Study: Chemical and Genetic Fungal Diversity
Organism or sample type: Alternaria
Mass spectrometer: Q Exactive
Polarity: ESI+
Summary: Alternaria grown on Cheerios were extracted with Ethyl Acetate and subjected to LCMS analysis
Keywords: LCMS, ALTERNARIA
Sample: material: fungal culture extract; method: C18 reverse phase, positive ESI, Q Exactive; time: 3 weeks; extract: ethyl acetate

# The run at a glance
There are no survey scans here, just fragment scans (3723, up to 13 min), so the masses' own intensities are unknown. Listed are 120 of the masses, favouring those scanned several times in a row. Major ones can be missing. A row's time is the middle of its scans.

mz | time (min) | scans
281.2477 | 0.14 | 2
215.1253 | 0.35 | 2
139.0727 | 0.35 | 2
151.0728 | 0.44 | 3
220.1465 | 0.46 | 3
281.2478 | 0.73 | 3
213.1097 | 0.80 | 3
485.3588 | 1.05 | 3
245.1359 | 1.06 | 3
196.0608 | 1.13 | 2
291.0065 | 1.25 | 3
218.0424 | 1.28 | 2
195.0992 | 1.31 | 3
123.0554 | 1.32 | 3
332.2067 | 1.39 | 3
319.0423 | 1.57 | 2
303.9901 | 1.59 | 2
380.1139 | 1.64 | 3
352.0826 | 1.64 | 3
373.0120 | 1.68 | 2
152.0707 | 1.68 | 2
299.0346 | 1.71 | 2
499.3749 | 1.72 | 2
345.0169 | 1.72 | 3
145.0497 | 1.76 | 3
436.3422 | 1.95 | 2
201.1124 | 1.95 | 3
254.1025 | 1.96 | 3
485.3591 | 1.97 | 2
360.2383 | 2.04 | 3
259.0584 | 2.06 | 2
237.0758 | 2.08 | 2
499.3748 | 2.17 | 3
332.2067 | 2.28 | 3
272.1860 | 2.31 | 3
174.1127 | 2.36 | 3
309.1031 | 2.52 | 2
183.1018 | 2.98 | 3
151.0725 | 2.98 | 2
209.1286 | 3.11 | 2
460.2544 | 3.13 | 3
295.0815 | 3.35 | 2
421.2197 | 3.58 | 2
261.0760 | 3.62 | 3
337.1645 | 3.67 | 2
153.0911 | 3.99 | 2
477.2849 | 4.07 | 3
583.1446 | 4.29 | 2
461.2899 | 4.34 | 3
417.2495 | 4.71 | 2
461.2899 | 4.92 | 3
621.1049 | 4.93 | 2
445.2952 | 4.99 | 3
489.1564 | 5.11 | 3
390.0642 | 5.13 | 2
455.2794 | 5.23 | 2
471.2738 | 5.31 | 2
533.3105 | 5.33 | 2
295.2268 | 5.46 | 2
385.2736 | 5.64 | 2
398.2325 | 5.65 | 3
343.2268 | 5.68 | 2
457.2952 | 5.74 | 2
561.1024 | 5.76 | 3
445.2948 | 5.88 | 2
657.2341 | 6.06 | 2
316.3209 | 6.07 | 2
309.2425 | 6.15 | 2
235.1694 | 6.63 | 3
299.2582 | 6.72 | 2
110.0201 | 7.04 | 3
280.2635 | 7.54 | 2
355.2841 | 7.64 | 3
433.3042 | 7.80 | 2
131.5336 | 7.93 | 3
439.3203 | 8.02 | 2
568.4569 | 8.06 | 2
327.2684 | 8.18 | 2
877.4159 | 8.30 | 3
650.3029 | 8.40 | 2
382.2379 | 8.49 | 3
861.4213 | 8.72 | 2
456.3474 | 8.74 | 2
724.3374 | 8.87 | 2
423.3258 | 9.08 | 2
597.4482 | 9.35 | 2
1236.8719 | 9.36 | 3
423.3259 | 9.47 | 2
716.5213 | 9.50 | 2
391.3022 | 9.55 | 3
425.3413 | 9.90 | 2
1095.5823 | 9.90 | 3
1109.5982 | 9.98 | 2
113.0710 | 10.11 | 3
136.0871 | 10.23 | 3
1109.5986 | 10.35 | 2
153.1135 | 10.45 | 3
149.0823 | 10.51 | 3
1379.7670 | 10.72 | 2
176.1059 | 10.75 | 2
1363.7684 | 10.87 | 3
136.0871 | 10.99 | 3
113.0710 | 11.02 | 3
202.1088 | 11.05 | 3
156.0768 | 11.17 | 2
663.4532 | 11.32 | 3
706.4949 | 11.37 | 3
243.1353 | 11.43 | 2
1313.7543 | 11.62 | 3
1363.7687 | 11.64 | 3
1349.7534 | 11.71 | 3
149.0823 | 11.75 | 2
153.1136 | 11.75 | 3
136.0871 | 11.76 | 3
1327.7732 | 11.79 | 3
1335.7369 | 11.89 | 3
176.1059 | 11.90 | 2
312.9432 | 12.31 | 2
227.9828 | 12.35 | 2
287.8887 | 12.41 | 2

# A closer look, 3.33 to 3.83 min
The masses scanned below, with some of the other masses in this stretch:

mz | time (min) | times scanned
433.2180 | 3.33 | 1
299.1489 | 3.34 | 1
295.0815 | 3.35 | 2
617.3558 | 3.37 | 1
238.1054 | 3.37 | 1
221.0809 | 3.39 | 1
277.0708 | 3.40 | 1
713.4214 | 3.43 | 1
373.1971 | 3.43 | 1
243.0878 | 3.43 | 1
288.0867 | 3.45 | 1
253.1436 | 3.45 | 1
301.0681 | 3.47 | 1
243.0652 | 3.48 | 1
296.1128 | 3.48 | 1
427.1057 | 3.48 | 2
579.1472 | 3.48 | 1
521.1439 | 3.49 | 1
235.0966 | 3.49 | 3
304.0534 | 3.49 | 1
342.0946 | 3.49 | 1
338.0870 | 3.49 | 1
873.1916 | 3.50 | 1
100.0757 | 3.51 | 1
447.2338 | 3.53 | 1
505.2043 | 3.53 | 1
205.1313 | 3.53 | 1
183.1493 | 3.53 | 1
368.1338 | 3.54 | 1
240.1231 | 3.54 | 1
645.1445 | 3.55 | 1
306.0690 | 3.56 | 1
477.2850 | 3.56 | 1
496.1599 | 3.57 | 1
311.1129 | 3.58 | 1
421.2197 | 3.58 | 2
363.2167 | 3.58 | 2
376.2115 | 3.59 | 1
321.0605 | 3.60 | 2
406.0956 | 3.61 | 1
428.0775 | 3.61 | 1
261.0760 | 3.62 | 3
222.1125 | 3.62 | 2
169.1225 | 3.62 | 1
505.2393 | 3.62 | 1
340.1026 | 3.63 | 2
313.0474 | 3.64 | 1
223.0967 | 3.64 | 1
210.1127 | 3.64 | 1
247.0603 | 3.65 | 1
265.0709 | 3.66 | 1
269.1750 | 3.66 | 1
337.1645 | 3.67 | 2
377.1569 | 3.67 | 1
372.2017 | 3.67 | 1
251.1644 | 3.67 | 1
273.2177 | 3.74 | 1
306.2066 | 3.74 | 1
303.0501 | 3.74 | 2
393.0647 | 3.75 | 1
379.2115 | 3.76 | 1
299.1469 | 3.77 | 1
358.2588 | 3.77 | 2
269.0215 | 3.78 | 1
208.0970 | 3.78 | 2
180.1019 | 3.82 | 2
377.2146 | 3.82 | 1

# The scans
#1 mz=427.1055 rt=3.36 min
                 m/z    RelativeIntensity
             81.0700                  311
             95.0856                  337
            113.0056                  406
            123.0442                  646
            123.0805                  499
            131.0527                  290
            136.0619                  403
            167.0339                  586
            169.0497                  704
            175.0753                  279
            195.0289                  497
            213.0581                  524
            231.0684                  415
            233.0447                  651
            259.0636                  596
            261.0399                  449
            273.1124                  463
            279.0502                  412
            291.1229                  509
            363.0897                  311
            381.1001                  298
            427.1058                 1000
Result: Level 4: C19H23O9S+.
Peak assignments: 427.1058 = C19H23O9S+ (precursor); 381.1001 = C18H21O7S+; 363.0897 = C18H19O6S+; 291.1229 = C16H19O5+; 279.0502 = C13H11O7+; 273.1124 = C16H17O4+; 261.0399 = C13H9O6+; 259.0636 = C11H15O5S+; 233.0447 = C12H9O5+; 231.0684 = C10H15O4S+; 213.0581 = C10H13O3S+; 195.0289 = C9H7O5+; 175.0753 = C11H11O2+; 169.0497 = C8H9O4+; 167.0339 = C8H7O4+; 131.0527 = C6H11OS+; 123.0805 = C8H11O+; 123.0442 = C7H7O2+; 113.0056 = C5H5OS+; 95.0856 = C7H11+; 81.0700 = C6H9+

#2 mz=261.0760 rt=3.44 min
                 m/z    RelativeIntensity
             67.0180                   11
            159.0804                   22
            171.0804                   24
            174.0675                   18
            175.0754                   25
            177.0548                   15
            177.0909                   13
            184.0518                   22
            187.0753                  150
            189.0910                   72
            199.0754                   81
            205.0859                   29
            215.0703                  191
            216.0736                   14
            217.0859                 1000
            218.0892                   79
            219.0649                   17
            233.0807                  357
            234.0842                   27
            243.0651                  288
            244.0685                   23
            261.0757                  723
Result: Ion formula C14H13O5+; adduct and structure open. Possibly formed in the source.
Peak assignments: 261.0757 = C14H13O5+ (precursor); 243.0651 = C14H11O4+; 233.0807 = C13H13O4+; 217.0859 = C13H13O3+; 215.0703 = C13H11O3+; 199.0754 = C13H11O2+; 189.0910 = C12H13O2+; 187.0753 = C12H11O2+

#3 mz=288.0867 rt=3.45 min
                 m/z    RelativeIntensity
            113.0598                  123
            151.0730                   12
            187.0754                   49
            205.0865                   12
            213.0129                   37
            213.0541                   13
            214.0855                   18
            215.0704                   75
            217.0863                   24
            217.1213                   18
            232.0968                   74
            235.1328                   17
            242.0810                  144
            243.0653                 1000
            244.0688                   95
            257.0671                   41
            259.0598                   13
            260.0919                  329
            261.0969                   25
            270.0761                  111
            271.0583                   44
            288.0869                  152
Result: Likely formula C15H13NO5 ([M+H]+, ion C15H14NO5+).
Peak assignments: 288.0869 = C15H14NO5+ (precursor); 270.0761 = C15H12NO4+; 260.0919 = C14H14NO4+; 243.0653 = C14H11O4+; 242.0810 = C14H12NO3+; 232.0968 = C13H14NO3+; 215.0704 = C13H11O3+; 187.0754 = C12H11O2+; 113.0598 = C6H9O2+

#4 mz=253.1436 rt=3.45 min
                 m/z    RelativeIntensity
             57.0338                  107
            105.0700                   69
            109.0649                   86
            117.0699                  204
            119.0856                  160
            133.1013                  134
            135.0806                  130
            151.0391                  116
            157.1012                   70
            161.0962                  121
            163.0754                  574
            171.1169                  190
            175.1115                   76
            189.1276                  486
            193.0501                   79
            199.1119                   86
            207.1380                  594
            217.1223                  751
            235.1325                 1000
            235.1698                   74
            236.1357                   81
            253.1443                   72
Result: Likely formula C14H20O4 ([M+H]+, ion C14H21O4+).
Peak assignments: 253.1443 = C14H21O4+ (precursor); 235.1325 = C14H19O3+; 217.1223 = C14H17O2+; 207.1380 = C13H19O2+; 199.1119 = C14H15O+; 189.1276 = C13H17O+; 175.1115 = C12H15O+; 171.1169 = C13H15+; 163.0754 = C10H11O2+; 161.0962 = C11H13O+; 157.1012 = C12H13+; 151.0391 = C8H7O3+; 135.0806 = C9H11O+; 133.1013 = C10H13+; 119.0856 = C9H11+; 117.0699 = C9H9+; 109.0649 = C7H9O+; 105.0700 = C8H9+; 57.0338 = C3H5O+

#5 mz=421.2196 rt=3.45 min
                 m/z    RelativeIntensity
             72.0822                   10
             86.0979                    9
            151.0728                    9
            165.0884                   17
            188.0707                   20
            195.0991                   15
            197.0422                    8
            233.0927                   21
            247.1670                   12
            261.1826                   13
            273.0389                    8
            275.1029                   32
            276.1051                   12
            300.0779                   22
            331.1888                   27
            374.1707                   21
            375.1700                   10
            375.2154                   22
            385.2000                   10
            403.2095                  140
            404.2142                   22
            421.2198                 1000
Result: Likely formula C21H34O7 ([M+Na]+, ion C21H34NaO7+).
Peak assignments: 421.2198 = C21H34NaO7+ (precursor); 403.2095 = C21H32NaO6+; 375.2154 = C20H32NaO5+; 331.1888 = C18H28NaO4+; 261.1826 = C15H26NaO2+; 247.1670 = C14H24NaO2+; 197.0422 = C7H10NaO5+; 195.0991 = C9H16NaO3+; 165.0884 = C8H14NaO2+; 151.0728 = C7H12NaO2+

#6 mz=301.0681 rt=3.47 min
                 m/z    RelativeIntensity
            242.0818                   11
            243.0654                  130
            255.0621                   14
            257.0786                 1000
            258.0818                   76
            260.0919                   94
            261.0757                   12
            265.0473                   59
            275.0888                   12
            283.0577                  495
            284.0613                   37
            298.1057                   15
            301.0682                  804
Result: Likely formula C14H14O6 ([M+Na]+, ion C14H14NaO6+).
Peak assignments: 301.0682 = C14H14NaO6+ (precursor); 283.0577 = C14H12NaO5+; 257.0786 = C13H14NaO4+; 243.0654 = C14H11O4+
Candidates for C14H14O6 [M+Na]+, with the chance of each: Alternarienonic acid, COc1cc(O)c(C(=O)O)c(C2=C(C)CC(O)C2=O)c1 0.12; COc1cc(O)c2c(c1)C(C(=O)O)=C(C)CC(O)C2=O 0.03; other 0.85

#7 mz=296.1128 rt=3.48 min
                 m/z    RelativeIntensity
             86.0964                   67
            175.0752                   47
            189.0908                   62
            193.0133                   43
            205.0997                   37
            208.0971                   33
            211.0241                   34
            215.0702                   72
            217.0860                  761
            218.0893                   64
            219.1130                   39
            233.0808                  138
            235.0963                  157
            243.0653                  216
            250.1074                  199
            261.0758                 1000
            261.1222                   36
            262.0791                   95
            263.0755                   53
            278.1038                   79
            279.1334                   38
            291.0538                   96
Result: Comes out with scan 6, and together they fit one molecule, C14H14O6, as [M+Na]+ there and [M+NH4]+ here. That would make the ion C14H18NO6+.
Peak assignments: 261.0758 = C14H13O5+; 250.1074 = C13H16NO4+; 243.0653 = C14H11O4+; 235.0963 = C13H15O4+; 233.0808 = C13H13O4+; 217.0860 = C13H13O3+; 215.0702 = C13H11O3+; 193.0133 = C9H5O5+; 189.0908 = C12H13O2+; 175.0752 = C11H11O2+

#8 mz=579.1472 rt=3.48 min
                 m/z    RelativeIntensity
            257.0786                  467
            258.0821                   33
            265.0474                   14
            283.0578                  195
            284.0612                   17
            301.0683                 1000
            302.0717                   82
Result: Elutes with scan 6, and the two masses fit one molecule, C14H14O6, as [M+Na]+ there and [2M+Na]+ here. So this ion is probably C28H28NaO12+.
Peak assignments: 301.0683 = C14H14NaO6+; 283.0578 = C14H12NaO5+; 257.0786 = C13H14NaO4+

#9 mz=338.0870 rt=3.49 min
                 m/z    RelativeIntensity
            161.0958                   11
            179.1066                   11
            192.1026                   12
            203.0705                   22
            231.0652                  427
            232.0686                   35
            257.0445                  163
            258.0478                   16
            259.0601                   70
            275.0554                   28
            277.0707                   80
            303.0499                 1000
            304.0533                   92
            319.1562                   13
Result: Ion formula C15H16NO8+; adduct and structure open.
Peak assignments: 303.0499 = C15H11O7+; 277.0707 = C14H13O6+; 259.0601 = C14H11O5+; 257.0445 = C14H9O5+; 231.0652 = C13H11O4+

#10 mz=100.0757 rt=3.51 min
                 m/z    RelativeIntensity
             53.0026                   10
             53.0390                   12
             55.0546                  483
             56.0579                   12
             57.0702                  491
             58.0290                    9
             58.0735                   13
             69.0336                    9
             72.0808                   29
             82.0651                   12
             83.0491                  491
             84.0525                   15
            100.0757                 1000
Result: Ion formula C5H10NO+; adduct and structure open.
Peak assignments: 100.0757 = C5H10NO+ (precursor); 83.0491 = C5H7O+; 72.0808 = C4H10N+; 57.0702 = C4H9+; 55.0546 = C4H7+

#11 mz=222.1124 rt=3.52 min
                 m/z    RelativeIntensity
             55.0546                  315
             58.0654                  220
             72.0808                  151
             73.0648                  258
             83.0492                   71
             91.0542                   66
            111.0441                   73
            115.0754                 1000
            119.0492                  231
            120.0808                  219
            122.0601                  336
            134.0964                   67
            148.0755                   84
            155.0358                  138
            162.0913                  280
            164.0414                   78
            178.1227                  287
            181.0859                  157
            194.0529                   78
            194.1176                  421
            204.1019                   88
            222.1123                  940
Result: Ion formula C12H16NO3+; adduct and structure open.
Peak assignments: 222.1123 = C12H16NO3+ (precursor); 204.1019 = C12H14NO2+; 194.1176 = C11H16NO2+; 181.0859 = C10H13O3+; 178.1227 = C11H16NO+; 162.0913 = C10H12NO+; 148.0755 = C9H10NO+; 134.0964 = C9H12N+; 122.0601 = C7H8NO+; 120.0808 = C8H10N+; 119.0492 = C8H7O+; 115.0754 = C6H11O2+; 111.0441 = C6H7O2+; 91.0542 = C7H7+; 83.0492 = C5H7O+; 73.0648 = C4H9O+; 72.0808 = C4H10N+; 58.0654 = C3H8N+; 55.0546 = C4H7+

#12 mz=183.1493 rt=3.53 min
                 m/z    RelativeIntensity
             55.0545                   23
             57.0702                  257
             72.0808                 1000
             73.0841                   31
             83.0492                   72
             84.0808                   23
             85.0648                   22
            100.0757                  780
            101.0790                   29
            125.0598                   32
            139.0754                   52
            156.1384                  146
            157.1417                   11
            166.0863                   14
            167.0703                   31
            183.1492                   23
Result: Ion formula C10H19N2O+; adduct and structure open.
Peak assignments: 183.1492 = C10H19N2O+ (precursor); 156.1384 = C9H18NO+; 100.0757 = C5H10NO+; 83.0492 = C5H7O+; 72.0808 = C4H10N+; 57.0702 = C4H9+

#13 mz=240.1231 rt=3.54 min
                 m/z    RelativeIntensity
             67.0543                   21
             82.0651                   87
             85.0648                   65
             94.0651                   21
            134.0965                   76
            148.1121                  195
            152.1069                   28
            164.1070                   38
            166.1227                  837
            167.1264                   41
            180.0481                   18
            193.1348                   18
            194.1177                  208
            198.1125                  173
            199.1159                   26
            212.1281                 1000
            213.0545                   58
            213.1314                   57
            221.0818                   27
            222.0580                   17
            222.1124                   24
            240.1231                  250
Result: Ion formula C12H18NO4+; adduct and structure open.
Peak assignments: 240.1231 = C12H18NO4+ (precursor); 212.1281 = C11H18NO3+; 198.1125 = C10H16NO3+; 194.1177 = C11H16NO2+; 166.1227 = C10H16NO+; 148.1121 = C10H14N+; 134.0965 = C9H12N+; 85.0648 = C5H9O+; 82.0651 = C5H8N+

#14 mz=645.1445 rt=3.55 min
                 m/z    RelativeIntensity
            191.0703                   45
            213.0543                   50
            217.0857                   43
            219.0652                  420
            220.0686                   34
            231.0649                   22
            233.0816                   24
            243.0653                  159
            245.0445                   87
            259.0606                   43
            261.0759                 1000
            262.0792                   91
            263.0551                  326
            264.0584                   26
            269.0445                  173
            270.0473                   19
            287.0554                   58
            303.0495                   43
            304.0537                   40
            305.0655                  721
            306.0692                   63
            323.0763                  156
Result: Ion formula C30H29O16+; adduct and structure open.
Peak assignments: 323.0763 = C15H15O8+; 305.0655 = C15H13O7+; 303.0495 = C15H11O7+; 287.0554 = C15H11O6+; 269.0445 = C15H9O5+; 263.0551 = C13H11O6+; 261.0759 = C14H13O5+; 259.0606 = C14H11O5+; 245.0445 = C13H9O5+; 243.0653 = C14H11O4+; 219.0652 = C12H11O4+; 217.0857 = C13H13O3+; 213.0543 = C13H9O3+; 191.0703 = C11H11O3+

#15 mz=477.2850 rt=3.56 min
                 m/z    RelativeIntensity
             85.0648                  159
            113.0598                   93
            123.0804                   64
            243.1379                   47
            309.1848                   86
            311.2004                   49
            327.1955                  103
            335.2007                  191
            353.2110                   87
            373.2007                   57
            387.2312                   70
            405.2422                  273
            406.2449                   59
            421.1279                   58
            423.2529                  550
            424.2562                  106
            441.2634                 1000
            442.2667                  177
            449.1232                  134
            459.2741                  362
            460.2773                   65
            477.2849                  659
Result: Ion formula C27H41O7+; adduct and structure open.
Peak assignments: 477.2849 = C27H41O7+ (precursor); 459.2741 = C27H39O6+; 441.2634 = C27H37O5+; 423.2529 = C27H35O4+; 405.2422 = C27H33O3+; 387.2312 = C27H31O2+; 373.2007 = C22H29O5+; 327.1955 = C21H27O3+; 311.2004 = C21H27O2+; 243.1379 = C16H19O2+; 123.0804 = C8H11O+; 113.0598 = C6H9O2+; 85.0648 = C5H9O+

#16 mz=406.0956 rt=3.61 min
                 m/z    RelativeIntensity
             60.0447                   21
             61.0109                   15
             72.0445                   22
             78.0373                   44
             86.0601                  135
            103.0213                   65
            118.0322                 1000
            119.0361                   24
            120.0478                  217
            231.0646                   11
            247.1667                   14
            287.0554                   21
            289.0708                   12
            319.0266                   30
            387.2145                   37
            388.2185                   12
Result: Ion formula probably C19H20NO7S+.
Peak assignments: 120.0478 = C4H10NOS+; 118.0322 = C4H8NOS+; 103.0213 = C4H7OS+; 86.0601 = C4H8NO+; 78.0373 = C2H8NS+

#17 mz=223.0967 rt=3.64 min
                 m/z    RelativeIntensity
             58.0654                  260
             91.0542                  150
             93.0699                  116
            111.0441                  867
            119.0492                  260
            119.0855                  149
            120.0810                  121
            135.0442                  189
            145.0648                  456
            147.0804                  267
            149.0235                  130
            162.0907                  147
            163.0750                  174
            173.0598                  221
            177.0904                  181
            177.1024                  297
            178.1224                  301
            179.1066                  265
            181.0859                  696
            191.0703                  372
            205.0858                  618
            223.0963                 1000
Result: Ion C12H15O4+; neutral C12H14O4, RDBE 6; structure open.
Peak assignments: 223.0963 = C12H15O4+ (precursor); 205.0858 = C12H13O3+; 191.0703 = C11H11O3+; 181.0859 = C10H13O3+; 179.1066 = C11H15O2+; 177.0904 = C11H13O2+; 173.0598 = C11H9O2+; 163.0750 = C10H11O2+; 149.0235 = C8H5O3+; 147.0804 = C10H11O+; 145.0648 = C10H9O+; 135.0442 = C8H7O2+; 119.0855 = C9H11+; 119.0492 = C8H7O+; 111.0441 = C6H7O2+; 93.0699 = C7H9+; 91.0542 = C7H7+

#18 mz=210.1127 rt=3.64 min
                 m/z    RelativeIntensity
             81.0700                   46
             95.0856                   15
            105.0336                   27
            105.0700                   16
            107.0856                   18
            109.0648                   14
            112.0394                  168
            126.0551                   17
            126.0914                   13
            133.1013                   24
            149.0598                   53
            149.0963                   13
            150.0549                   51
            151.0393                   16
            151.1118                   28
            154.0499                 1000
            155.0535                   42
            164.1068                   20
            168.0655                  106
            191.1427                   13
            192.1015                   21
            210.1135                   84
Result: Ion formula C11H16NO3+; adduct and structure open.
Peak assignments: 210.1135 = C11H16NO3+ (precursor); 168.0655 = C8H10NO3+; 154.0499 = C7H8NO3+; 150.0549 = C8H8NO2+; 149.0598 = C9H9O2+; 112.0394 = C5H6NO2+; 81.0700 = C6H9+

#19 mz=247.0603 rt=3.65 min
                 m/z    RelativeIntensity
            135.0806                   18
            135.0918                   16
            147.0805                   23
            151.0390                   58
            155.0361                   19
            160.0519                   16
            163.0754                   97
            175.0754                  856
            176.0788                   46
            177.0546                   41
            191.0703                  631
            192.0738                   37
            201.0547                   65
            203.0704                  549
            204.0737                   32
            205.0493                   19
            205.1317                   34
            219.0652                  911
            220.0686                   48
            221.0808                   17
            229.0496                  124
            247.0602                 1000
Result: Ion formula C13H11O5+; adduct and structure open.
Peak assignments: 247.0602 = C13H11O5+ (precursor); 229.0496 = C13H9O4+; 219.0652 = C12H11O4+; 203.0704 = C12H11O3+; 201.0547 = C12H9O3+; 191.0703 = C11H11O3+; 177.0546 = C10H9O3+; 175.0754 = C11H11O2+; 163.0754 = C10H11O2+; 151.0390 = C8H7O3+

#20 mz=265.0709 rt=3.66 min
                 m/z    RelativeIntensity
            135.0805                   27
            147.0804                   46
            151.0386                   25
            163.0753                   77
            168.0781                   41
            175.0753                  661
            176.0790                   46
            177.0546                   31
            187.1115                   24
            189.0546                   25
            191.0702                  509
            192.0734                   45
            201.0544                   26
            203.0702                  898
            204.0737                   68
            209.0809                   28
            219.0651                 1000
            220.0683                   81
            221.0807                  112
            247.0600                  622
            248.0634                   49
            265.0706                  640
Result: Likely formula C13H12O6 ([M+H]+, ion C13H13O6+).
Peak assignments: 265.0706 = C13H13O6+ (precursor); 247.0600 = C13H11O5+; 221.0807 = C12H13O4+; 219.0651 = C12H11O4+; 203.0702 = C12H11O3+; 191.0702 = C11H11O3+; 175.0753 = C11H11O2+; 163.0753 = C10H11O2+; 147.0804 = C10H11O+
Candidates for C13H12O6 [M+H]+, with the chance of each: COc1cc(O)c2c(c1)C1OC(=O)CC1(C)OC2=O 0.26; other 0.74

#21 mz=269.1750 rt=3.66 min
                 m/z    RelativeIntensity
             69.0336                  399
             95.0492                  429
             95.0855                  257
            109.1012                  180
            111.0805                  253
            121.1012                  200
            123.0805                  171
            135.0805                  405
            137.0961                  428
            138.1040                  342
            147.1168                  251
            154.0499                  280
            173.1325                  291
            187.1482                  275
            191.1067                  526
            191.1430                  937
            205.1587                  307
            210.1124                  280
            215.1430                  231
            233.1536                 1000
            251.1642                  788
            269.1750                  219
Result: Ion formula C15H25O4+; adduct and structure open.
Peak assignments: 269.1750 = C15H25O4+ (precursor); 251.1642 = C15H23O3+; 233.1536 = C15H21O2+; 215.1430 = C15H19O+; 205.1587 = C14H21O+; 191.1430 = C13H19O+; 191.1067 = C12H15O2+; 187.1482 = C14H19+; 173.1325 = C13H17+; 147.1168 = C11H15+; 137.0961 = C9H13O+; 135.0805 = C9H11O+; 123.0805 = C8H11O+; 121.1012 = C9H13+; 111.0805 = C7H11O+; 109.1012 = C8H13+; 95.0855 = C7H11+; 95.0492 = C6H7O+; 69.0336 = C4H5O+

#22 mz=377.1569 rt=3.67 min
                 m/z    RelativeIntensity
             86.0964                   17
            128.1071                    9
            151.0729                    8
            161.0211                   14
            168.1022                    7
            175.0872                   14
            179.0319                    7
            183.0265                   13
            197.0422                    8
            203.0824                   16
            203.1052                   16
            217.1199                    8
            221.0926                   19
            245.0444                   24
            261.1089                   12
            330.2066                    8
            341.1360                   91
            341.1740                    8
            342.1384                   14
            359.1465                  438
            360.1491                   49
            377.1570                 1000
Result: Likely formula C18H26O7 ([M+Na]+, ion C18H26NaO7+).
Peak assignments: 377.1570 = C18H26NaO7+ (precursor); 359.1465 = C18H24NaO6+

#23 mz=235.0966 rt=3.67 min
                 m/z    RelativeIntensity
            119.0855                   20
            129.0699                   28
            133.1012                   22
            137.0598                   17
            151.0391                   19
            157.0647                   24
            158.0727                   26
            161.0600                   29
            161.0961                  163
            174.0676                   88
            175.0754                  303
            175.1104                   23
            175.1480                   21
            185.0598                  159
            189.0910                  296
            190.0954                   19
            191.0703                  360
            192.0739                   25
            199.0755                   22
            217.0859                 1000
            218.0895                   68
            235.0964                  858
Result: Likely formula C13H14O4 ([M+H]+, ion C13H15O4+).
Peak assignments: 235.0964 = C13H15O4+ (precursor); 217.0859 = C13H13O3+; 191.0703 = C11H11O3+; 189.0910 = C12H13O2+; 185.0598 = C12H9O2+; 175.0754 = C11H11O2+; 161.0961 = C11H13O+

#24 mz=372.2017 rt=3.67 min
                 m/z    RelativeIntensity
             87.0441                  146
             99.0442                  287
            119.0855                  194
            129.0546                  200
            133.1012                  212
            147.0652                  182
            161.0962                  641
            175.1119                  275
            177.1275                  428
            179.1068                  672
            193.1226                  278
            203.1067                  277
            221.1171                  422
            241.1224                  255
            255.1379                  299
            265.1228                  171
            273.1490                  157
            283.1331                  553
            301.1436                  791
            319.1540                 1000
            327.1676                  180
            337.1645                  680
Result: Comes out with scan 22, and the two masses fit one molecule, C18H26O7, as [M+Na]+ there and [M+NH4]+ here. The ion is then C18H30NO7+.
Peak assignments: 337.1645 = C18H25O6+; 327.1676 = C16H25NO6+•; 319.1540 = C18H23O5+; 301.1436 = C18H21O4+; 283.1331 = C18H19O3+; 273.1490 = C17H21O3+; 255.1379 = C17H19O2+; 241.1224 = C16H17O2+; 221.1171 = C13H17O3+; 203.1067 = C13H15O2+; 193.1226 = C12H17O2+; 179.1068 = C11H15O2+; 177.1275 = C12H17O+; 175.1119 = C12H15O+; 161.0962 = C11H13O+; 147.0652 = C6H11O4+; 133.1012 = C10H13+; 129.0546 = C6H9O3+; 119.0855 = C9H11+; 99.0442 = C5H7O2+; 87.0441 = C4H7O2+

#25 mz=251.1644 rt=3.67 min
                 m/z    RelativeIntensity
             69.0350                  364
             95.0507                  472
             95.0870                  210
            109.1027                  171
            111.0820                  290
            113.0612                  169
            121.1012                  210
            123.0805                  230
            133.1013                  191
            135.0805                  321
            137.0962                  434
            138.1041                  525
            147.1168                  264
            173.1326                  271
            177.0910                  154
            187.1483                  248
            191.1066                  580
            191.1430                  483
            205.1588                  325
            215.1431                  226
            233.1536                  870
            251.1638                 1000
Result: Ion formula C15H23O3+; adduct and structure open.
Peak assignments: 251.1638 = C15H23O3+ (precursor); 233.1536 = C15H21O2+; 215.1431 = C15H19O+; 205.1588 = C14H21O+; 191.1430 = C13H19O+; 191.1066 = C12H15O2+; 187.1483 = C14H19+; 177.0910 = C11H13O2+; 173.1326 = C13H17+; 147.1168 = C11H15+; 137.0962 = C9H13O+; 135.0805 = C9H11O+; 133.1013 = C10H13+; 123.0805 = C8H11O+; 121.1012 = C9H13+

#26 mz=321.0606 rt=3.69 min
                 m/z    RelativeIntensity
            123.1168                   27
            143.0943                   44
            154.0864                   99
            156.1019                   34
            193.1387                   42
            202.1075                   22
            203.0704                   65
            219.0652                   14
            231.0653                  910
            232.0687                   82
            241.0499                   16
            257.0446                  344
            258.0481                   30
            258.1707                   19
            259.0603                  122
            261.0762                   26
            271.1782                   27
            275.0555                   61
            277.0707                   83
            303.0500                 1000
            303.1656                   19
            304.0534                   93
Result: Ion formula C15H13O8+; adduct and structure open. Class: Benzene and substituted derivatives.
Peak assignments: 303.0500 = C15H11O7+; 277.0707 = C14H13O6+; 275.0555 = C14H11O6+; 259.0603 = C14H11O5+; 257.0446 = C14H9O5+; 231.0653 = C13H11O4+; 203.0704 = C12H11O3+

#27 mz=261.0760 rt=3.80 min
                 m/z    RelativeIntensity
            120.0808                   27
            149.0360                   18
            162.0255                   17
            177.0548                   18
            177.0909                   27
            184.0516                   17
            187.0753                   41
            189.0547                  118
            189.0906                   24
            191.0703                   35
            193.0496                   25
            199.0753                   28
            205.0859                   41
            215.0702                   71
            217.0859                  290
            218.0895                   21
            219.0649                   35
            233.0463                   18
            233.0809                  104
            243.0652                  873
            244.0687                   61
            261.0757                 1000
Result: Level 3: related to the [M+H]+ ion of Genoketide A1, CC(=O)Cc1cc2cccc(O)c2c(O)c1C(C)=O, with +O -CH2 (+1.9793 Da). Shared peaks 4, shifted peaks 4. Formula C14H12O5, [M+H]+. The link is tentative.
Peak assignments: 261.0757 = C14H13O5+ (precursor); 243.0652 = C14H11O4+; 219.0649 = C12H11O4+; 217.0859 = C13H13O3+; 215.0702 = C13H11O3+; 199.0753 = C13H11O2+; 193.0496 = C10H9O4+; 191.0703 = C11H11O3+; 189.0547 = C11H9O3+; 187.0753 = C12H11O2+; 177.0548 = C10H9O3+

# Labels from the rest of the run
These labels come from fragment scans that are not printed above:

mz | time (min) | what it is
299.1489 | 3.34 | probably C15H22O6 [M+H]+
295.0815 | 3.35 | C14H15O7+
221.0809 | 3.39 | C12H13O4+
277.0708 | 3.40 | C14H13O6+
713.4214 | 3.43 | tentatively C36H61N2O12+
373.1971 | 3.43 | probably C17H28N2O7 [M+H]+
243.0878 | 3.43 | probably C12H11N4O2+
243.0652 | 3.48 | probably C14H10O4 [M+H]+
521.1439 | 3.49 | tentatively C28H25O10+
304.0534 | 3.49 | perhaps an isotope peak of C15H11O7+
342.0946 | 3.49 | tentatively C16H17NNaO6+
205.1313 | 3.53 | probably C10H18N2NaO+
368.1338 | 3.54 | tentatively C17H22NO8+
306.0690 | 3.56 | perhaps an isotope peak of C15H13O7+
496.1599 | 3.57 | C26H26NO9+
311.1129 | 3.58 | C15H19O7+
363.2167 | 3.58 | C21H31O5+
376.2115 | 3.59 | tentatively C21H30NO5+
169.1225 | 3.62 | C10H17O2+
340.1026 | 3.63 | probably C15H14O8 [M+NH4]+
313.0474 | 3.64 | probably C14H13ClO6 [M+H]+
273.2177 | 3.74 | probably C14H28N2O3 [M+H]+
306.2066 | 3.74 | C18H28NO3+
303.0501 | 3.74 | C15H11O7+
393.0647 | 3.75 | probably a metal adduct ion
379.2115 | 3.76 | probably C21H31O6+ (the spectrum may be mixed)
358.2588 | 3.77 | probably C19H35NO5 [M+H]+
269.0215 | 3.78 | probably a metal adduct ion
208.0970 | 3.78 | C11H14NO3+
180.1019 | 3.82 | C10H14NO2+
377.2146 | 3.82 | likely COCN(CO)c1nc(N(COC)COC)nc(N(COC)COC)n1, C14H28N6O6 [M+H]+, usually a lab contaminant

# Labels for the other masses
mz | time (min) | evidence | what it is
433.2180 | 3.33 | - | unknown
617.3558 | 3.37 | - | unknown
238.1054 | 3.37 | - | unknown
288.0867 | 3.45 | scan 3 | probably C15H13NO5 [M+H]+
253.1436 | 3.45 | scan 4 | probably C14H20O4 [M+H]+
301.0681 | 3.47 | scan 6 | probably C14H14O6 [M+Na]+
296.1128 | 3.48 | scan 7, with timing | probably [M+NH4]+ of the molecule that gives 301.0681 (C14H14O6)
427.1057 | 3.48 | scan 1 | C19H23O9S+
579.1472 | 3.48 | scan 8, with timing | probably [2M+Na]+ of the molecule that gives 301.0681 (C14H14O6)
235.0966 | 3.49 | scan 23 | probably C13H14O4 [M+H]+
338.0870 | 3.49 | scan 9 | C15H16NO8+
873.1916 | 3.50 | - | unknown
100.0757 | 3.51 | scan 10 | C5H10NO+
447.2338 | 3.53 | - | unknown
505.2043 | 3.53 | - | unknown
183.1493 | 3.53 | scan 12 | C10H19N2O+
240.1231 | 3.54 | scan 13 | C12H18NO4+
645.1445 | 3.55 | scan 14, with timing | probably [2M+H]+ of the molecule that gives 340.1026 (C15H14O8)
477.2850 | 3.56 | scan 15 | C27H41O7+
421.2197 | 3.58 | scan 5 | probably C21H34O7 [M+Na]+
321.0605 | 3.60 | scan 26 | C15H13O8+
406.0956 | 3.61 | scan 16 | tentatively C19H20NO7S+
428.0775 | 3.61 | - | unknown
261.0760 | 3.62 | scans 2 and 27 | probably C14H12O5 [M+H]+
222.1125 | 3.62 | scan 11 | C12H16NO3+
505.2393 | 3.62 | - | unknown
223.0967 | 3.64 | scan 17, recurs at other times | C12H15O4+ (perhaps background, or a peak's tail)
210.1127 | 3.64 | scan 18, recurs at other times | C11H16NO3+ (perhaps background, or a peak's tail)
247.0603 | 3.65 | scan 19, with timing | probably [M+H-H2O]+ of the molecule that gives 265.0709 (C13H12O6)
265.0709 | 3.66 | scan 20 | probably C13H12O6 [M+H]+
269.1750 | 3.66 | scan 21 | C15H25O4+
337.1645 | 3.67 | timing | probably [M+H-H2O]+ of the molecule that gives 372.2017 (C18H26O7)
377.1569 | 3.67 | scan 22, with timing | probably [M+Na]+ of the molecule that gives 372.2017 (C18H26O7)
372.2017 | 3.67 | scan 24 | probably C18H26O7 [M+NH4]+
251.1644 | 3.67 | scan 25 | C15H23O3+
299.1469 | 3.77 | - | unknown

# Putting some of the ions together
- At 3.47 min, 3 masses probably come from one molecule, C14H14O6: 301.0681 [M+Na]+, 296.1128 [M+NH4]+ and 579.1472 [2M+Na]+.
- At 3.63 min, 2 masses probably come from one molecule, C15H14O8: 340.1026 [M+NH4]+ and 645.1445 [2M+H]+.
- At 3.66 min, 2 masses probably come from one molecule, C13H12O6: 265.0709 [M+H]+ and 247.0603 [M+H-H2O]+.
- At 3.67 min, 3 masses probably come from one molecule, C18H26O7: 372.2017 [M+NH4]+, 377.1569 [M+Na]+ and 337.1645 [M+H-H2O]+.